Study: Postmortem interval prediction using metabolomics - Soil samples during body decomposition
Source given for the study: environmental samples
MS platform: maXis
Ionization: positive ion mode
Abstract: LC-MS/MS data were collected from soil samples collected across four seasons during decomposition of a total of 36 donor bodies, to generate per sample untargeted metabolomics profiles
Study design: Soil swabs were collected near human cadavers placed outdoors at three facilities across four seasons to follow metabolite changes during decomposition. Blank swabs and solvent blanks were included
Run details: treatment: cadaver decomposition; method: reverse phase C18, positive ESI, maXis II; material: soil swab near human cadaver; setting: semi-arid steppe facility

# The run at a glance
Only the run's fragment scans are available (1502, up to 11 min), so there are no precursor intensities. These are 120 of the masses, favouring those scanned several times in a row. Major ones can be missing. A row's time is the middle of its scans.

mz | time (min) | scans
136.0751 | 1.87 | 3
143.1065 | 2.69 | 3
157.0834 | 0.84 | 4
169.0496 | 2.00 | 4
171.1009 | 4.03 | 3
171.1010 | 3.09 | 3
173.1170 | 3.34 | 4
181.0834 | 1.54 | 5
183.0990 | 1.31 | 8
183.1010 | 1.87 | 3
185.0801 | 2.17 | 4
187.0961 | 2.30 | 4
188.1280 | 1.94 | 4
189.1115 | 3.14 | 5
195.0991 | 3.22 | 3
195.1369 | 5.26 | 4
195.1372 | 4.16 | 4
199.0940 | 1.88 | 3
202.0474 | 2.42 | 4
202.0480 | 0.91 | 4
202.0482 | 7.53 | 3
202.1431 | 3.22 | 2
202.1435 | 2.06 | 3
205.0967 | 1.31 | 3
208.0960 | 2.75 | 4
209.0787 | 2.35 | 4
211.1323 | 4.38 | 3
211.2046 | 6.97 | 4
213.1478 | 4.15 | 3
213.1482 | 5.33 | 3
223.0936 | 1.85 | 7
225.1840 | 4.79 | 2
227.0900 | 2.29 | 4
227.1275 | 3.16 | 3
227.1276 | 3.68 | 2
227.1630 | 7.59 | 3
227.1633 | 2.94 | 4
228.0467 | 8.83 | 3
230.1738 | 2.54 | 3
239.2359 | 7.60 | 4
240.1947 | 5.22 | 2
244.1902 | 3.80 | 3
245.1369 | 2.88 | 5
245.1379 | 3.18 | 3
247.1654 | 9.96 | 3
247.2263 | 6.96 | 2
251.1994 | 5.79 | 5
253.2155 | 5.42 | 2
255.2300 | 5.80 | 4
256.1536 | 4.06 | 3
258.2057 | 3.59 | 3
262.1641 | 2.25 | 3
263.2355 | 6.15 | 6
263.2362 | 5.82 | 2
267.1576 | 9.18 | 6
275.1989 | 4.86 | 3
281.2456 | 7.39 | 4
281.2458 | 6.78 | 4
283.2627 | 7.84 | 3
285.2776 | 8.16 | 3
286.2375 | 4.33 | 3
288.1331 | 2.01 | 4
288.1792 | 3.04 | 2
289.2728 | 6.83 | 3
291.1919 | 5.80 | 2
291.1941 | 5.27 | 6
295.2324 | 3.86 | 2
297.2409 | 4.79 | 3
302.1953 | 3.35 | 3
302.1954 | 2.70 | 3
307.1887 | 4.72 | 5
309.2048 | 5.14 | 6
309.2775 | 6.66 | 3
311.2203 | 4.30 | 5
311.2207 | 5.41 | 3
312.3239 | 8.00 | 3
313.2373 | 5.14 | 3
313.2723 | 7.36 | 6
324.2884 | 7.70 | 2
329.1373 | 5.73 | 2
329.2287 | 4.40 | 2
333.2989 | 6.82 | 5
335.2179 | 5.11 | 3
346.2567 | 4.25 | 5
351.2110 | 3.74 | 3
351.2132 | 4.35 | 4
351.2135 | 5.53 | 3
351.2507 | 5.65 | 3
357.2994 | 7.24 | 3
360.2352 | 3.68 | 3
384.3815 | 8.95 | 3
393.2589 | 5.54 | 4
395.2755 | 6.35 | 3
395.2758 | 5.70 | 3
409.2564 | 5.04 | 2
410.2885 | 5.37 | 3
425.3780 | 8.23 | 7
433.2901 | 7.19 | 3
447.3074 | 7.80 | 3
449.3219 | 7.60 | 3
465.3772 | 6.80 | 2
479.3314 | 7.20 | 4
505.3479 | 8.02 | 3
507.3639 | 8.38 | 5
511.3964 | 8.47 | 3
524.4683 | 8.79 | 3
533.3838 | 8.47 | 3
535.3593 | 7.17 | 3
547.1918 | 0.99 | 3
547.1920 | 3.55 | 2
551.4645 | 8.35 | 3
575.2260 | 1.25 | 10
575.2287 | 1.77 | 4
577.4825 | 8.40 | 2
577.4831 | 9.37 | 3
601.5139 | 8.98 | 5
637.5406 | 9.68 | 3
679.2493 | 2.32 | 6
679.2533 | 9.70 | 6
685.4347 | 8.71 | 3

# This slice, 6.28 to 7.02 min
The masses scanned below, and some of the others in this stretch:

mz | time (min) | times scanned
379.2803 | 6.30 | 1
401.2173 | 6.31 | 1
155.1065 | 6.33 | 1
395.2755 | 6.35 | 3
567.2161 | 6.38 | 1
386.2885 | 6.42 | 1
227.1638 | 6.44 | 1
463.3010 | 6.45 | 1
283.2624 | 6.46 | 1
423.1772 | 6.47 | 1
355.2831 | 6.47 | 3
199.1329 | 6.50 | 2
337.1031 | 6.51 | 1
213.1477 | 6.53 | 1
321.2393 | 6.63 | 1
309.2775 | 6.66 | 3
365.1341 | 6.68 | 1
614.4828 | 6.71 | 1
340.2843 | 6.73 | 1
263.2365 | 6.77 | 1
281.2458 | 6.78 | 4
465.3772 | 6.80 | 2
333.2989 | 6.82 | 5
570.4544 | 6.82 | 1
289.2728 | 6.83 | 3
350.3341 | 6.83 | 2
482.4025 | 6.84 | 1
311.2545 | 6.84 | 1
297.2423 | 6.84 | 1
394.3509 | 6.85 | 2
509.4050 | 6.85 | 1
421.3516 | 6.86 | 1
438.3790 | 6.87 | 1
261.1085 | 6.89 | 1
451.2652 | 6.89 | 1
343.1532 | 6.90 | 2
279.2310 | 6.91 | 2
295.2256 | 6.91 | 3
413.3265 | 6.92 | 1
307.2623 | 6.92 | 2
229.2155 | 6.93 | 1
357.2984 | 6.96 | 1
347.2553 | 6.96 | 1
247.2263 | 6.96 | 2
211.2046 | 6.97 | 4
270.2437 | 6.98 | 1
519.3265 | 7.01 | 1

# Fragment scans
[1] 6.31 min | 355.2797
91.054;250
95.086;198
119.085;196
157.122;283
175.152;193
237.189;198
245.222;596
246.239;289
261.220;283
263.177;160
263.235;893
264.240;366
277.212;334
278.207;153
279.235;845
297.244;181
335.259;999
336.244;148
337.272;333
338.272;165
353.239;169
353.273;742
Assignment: Tentative composition C21H39O4+. This scan alone may not settle the call.

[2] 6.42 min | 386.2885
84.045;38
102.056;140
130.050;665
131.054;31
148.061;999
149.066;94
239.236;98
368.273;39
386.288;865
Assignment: [M+H]+ of C21H39NO5; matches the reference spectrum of CCCCCCCCCCCCCCCC(=O)NC(CCC(=O)O)C(=O)O. The spectrum does not place double bonds or branches.
Peak formulas, by exact mass: 84.045 C4H6NO+; 102.056 C4H8NO2+; 130.050 C5H8NO3+; 148.061 C5H10NO4+; 239.236 C16H31O+ (C5H9NO4 lost); 386.288 C21H40NO5+ (precursor)

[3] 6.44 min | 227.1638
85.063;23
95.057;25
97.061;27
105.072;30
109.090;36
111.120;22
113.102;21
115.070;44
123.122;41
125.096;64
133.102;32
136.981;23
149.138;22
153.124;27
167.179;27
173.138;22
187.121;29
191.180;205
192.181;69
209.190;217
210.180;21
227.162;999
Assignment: Tentative composition C13H23O3+. This spectrum alone may not be enough to confirm it.

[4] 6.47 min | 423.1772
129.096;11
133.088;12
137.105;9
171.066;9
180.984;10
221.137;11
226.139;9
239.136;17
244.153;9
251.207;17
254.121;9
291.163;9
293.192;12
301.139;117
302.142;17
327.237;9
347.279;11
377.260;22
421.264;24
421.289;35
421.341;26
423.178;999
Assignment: Tentative composition C23H28NaO6+.

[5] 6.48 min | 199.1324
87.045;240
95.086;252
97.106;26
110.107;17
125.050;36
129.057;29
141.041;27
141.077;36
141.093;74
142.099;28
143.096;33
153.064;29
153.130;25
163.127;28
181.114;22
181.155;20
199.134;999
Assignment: Tentative composition C11H19O3+. Estimated probability 0.68.
Peak formulas, by exact mass: 87.045 C4H7O2+ (C7H12O lost); 95.086 C7H11+ (C4H8O3 lost); 141.093 C8H13O2+ (C3H6O lost); 199.134 C11H19O3+ (precursor)

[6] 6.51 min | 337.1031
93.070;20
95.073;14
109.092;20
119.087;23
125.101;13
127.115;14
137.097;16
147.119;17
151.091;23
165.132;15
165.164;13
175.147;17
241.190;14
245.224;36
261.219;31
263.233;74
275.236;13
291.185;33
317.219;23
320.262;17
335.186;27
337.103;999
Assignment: Composition C18H18NaO5+; not identified further. Another ion of the same compound would help confirm this.

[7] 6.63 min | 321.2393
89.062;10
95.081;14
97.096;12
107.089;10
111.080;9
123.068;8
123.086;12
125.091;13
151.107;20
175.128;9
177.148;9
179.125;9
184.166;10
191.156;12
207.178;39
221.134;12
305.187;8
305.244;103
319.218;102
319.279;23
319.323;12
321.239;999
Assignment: Composition C18H34NaO3+; not identified further. Another ion of the same compound would help confirm this.

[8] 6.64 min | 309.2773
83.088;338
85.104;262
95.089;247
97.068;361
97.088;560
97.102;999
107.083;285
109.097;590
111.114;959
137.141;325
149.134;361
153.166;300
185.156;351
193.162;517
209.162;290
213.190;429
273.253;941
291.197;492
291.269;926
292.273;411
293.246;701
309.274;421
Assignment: Composition C20H37O2+; not identified further. Much of the strong signal is not assigned to this ion.

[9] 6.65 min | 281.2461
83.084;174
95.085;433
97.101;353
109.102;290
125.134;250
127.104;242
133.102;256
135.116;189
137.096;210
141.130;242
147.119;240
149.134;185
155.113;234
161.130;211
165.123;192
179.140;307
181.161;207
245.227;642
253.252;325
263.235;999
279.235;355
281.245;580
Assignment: Composition C18H33O2+; not identified further. Estimated probability 0.98.
Peak formulas, by exact mass: 95.085 C7H11+ (C11H22O2 lost); 97.101 C7H13+ (C11H20O2 lost); 109.102 C8H13+ (C10H20O2 lost); 125.134 C9H17+ (C9H16O2 lost); 133.102 C10H13+; 135.116 C10H15+ (C8H18O2 lost); 137.096 C9H13O+ (C9H20O lost); 149.134 C11H17+ (C7H16O2 lost); 245.227 C18H29+ (2 H2O lost); 253.252 C17H33O+ (CO lost); 263.235 C18H31O+ (H2O lost); 281.245 C18H33O2+ (precursor)

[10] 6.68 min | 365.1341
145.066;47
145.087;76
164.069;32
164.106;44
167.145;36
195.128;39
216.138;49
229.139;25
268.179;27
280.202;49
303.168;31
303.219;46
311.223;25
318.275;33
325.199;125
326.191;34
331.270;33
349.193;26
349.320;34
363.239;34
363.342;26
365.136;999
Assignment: Tentative composition C20H22NaO5+. Another ion of the same compound would help confirm this.

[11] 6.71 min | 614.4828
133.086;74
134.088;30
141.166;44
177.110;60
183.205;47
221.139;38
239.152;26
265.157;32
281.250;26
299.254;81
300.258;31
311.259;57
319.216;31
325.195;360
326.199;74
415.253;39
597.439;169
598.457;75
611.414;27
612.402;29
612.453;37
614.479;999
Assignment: Tentative composition C31H68NO10+.

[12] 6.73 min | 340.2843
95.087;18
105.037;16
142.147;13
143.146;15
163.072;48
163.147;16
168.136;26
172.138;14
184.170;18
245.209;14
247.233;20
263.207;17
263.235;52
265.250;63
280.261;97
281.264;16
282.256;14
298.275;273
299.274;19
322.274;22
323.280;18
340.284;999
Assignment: Tentative composition C20H38NO3+. Estimated probability 0.83.
Peak formulas, by exact mass: 95.087 C7H11+; 163.147 C12H19+ (C8H19NO3 lost); 184.170 C11H22NO+ (C9H16O2 lost); 245.209 C14H29O3+ (C6H9N lost); 263.235 C18H31O+ (C2H7NO2 lost); 265.250 C18H33O+ (C2H5NO2 lost); 280.261 C18H34NO+ (C2H4O2 lost); 298.275 C18H36NO2+ (C2H2O lost); 322.274 C20H36NO2+ (H2O lost); 340.284 C20H38NO3+ (precursor)

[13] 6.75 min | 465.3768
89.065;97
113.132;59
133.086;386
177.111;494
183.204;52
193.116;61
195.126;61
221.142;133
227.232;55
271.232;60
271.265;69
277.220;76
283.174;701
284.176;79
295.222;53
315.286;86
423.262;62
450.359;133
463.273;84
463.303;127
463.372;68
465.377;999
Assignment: C25H53O7+; most likely C25H52O7 as [M+H]+. No structure assigned. Estimated probability 0.74.
Possible structures for C25H52O7 [M+H]+ (probability): CCCCCCCCCCCCCOCCOCCOCCOCCOCCOCCO 0.29; CCCCCCCCC(CCCC)OCCOCCOCCOCCOCCOCCO 0.07; CCCCCCCC(CCCCC)OCCOCCOCCOCCOCCOCCO 0.06; CC(C)CCCCCCCCCCOCCOCCOCCOCCOCCOCCO 0.04; CCCCCCC(CCCCC)COCCOCCOCCOCCOCCOCCO 0.04; something else 0.50
Peak formulas, by exact mass: 113.132 C8H17+; 271.265 C17H35O2+ (C8H18O5 lost); 283.174 C12H27O7+ (C13H26 lost); 315.286 C19H39O3+ (C6H14O4 lost); 465.377 C25H53O7+ (precursor)

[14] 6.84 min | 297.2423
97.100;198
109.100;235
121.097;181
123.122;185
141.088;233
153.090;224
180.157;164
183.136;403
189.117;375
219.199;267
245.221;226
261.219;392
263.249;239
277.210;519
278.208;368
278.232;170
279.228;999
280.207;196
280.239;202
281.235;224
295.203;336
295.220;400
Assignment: Tentative composition C18H33O3+. Much of the strong signal is not assigned to this ion.

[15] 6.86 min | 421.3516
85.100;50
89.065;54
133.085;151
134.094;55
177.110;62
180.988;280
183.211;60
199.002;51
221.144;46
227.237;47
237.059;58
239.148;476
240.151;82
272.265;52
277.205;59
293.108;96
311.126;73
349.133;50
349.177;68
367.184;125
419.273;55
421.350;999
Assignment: Tentative composition C23H49O6+. This scan alone may not settle the call.

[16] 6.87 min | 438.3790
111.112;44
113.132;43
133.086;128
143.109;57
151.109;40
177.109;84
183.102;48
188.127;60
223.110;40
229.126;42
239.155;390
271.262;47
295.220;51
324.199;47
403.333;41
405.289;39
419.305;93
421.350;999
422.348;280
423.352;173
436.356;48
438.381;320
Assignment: Tentative composition C23H52NO6+. This scan alone may not settle the call. Estimated probability 0.76.
Peak formulas, by exact mass: 113.132 C8H17+; 183.102 C10H15O3+; 188.127 C9H18NO3+; 421.350 C23H49O6+ (NH3 lost); 422.348 C22H48NO6+ (CH4 lost); 438.381 C23H52NO6+ (precursor)

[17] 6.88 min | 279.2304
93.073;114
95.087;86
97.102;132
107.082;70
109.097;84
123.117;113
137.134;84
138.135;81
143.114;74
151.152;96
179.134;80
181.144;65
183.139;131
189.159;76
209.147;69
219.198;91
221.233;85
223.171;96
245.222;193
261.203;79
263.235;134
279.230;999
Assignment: Tentative composition C18H31O2+.

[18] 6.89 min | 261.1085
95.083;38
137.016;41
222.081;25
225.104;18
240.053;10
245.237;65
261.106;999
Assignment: Composition C13H18NaO4+; not identified further. Another ion of the same compound would help confirm this.

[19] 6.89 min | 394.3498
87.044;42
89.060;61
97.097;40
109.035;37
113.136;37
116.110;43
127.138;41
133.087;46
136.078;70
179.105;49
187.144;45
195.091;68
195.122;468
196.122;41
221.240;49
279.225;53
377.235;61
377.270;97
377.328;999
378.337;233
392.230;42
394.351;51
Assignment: C21H48NO5+; most likely C21H44O5 as [M+NH4]+. No structure assigned. Estimated probability 0.91. Likely class: Organooxygen compounds. This scan alone may not settle the call.
Possible structures for C21H44O5 [M+NH4]+ (probability): 2-[2-[2-(2-tridecoxyethoxy)ethoxy]ethoxy]ethanol, CCCCCCCCCCCCCOCCOCCOCCOCCO 0.21; 2-[2-[2-[2-(11-methyldodecoxy)ethoxy]ethoxy]ethoxy]ethanol, CC(C)CCCCCCCCCCOCCOCCOCCOCCO 0.09; CCCCCCCCCC(C)CCOCCOCCOCCOCCO (in silico) 0.03; something else 0.67
Peak formulas, by exact mass: 87.044 C4H7O2+; 195.122 C8H19O5+ (C13H29N lost); 377.328 C21H45O5+ (NH3 lost); 394.351 C21H48NO5+ (precursor)

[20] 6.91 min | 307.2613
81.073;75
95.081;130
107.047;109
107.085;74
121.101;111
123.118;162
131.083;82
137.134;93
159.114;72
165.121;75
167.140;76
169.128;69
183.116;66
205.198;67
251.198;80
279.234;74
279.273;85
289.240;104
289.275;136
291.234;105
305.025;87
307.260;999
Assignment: Tentative composition C20H35O2+.

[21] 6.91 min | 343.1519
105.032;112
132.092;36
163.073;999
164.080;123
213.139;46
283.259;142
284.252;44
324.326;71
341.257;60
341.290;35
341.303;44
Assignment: Tentative composition C20H23O5+. Much of the strong signal is not assigned to this ion.

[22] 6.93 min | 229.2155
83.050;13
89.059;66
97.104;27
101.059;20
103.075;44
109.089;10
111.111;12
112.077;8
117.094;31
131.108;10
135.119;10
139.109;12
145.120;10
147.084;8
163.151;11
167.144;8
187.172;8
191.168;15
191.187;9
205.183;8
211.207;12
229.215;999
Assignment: Composition C14H29O2+; not identified further.

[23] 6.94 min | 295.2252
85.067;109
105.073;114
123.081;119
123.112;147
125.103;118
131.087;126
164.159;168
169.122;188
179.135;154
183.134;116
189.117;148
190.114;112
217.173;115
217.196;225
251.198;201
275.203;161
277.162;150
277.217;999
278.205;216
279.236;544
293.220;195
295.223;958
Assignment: Tentative composition C18H31O3+.

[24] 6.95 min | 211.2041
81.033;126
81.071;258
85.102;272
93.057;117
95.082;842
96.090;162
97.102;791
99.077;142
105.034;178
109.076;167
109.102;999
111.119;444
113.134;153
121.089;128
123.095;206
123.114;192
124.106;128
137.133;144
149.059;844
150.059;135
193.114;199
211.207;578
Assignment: Composition C14H27O+; not identified further. This scan alone may not settle the call. Much of the strong signal is not assigned to this ion.

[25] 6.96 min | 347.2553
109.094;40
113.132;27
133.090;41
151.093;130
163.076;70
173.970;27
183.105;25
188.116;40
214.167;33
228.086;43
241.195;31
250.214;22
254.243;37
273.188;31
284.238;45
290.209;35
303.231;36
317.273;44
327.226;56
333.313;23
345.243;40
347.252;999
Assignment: Composition C20H36NaO3+; not identified further. Another ion of the same compound would help confirm this.

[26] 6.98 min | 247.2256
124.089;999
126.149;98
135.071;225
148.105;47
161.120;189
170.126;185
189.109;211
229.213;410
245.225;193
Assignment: Tentative composition C14H31O3+. Another ion of the same compound would help confirm this.

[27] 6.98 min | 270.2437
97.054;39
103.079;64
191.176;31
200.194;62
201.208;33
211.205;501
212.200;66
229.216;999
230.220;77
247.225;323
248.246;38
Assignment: Tentative composition C16H32NO2+. Estimated probability 0.84.
Peak formulas, by exact mass: 211.205 C14H27O+ (C2H5NO lost); 212.200 C13H26NO+ (C3H6O lost); 229.216 C14H29O2+ (C2H3N lost)

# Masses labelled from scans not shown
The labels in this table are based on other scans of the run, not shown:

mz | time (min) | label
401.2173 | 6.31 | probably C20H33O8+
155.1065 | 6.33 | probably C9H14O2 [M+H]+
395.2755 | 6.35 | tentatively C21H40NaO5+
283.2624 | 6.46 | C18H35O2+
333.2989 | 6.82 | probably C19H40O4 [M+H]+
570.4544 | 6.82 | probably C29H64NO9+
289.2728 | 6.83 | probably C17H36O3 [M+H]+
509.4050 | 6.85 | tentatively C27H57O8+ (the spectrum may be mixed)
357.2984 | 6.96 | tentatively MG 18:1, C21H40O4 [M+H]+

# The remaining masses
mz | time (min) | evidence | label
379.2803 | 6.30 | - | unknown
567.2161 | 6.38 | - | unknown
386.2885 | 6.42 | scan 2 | putatively CCCCCCCCCCCCCCCC(=O)NC(CCC(=O)O)C(=O)O or an isomer, C21H39NO5 [M+H]+
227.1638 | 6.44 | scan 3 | tentatively C13H23O3+
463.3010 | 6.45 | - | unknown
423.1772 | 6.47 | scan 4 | tentatively C23H28NaO6+
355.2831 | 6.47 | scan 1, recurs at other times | tentatively C21H39O4+ (perhaps background, or a peak's tail)
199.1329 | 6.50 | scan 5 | tentatively C11H19O3+
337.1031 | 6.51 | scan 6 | probably C18H18NaO5+
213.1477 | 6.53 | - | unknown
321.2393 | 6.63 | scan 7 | probably C18H34NaO3+
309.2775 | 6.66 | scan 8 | probably C20H37O2+ (the spectrum may be mixed)
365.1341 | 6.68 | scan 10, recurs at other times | tentatively C20H22NaO5+ (perhaps background, or a peak's tail)
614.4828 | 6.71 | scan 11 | tentatively C31H68NO10+
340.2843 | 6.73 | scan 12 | tentatively C20H38NO3+
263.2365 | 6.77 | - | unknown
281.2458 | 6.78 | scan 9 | C18H33O2+
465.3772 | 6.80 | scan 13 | probably C25H52O7 [M+H]+
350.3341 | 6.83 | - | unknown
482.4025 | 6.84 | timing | probably [M+NH4]+ of the molecule that gives 465.3772 (C25H52O7)
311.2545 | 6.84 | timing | probably [M+Na]+ of the molecule that gives 289.2728 (C17H36O3)
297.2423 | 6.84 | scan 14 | tentatively C18H33O3+ (the spectrum may be mixed)
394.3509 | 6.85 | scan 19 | probably C21H44O5 [M+NH4]+
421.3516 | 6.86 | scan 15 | tentatively C23H49O6+
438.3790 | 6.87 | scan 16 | tentatively C23H52NO6+
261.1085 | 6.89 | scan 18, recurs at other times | probably C13H18NaO4+ (perhaps background, or a peak's tail)
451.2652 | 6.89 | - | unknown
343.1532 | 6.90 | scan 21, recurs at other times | tentatively C20H23O5+ (the spectrum may be mixed) (perhaps background, or a peak's tail)
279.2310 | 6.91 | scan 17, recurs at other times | tentatively C18H31O2+ (perhaps background, or a peak's tail)
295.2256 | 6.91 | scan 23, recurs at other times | tentatively C18H31O3+ (perhaps background, or a peak's tail)
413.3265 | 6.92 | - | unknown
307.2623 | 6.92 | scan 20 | tentatively C20H35O2+
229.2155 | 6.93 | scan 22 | probably C14H29O2+
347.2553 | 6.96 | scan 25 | probably C20H36NaO3+
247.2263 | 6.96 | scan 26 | tentatively C14H31O3+
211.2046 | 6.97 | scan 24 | probably C14H27O+ (the spectrum may be mixed)
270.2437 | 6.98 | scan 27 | tentatively C16H32NO2+
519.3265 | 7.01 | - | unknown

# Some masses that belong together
- At 6.80 min, 2 masses probably come from one molecule, C25H52O7: 465.3772 [M+H]+ and 482.4025 [M+NH4]+.
- At 6.83 min, 2 masses probably come from one molecule, C17H36O3: 289.2728 [M+H]+ and 311.2545 [M+Na]+.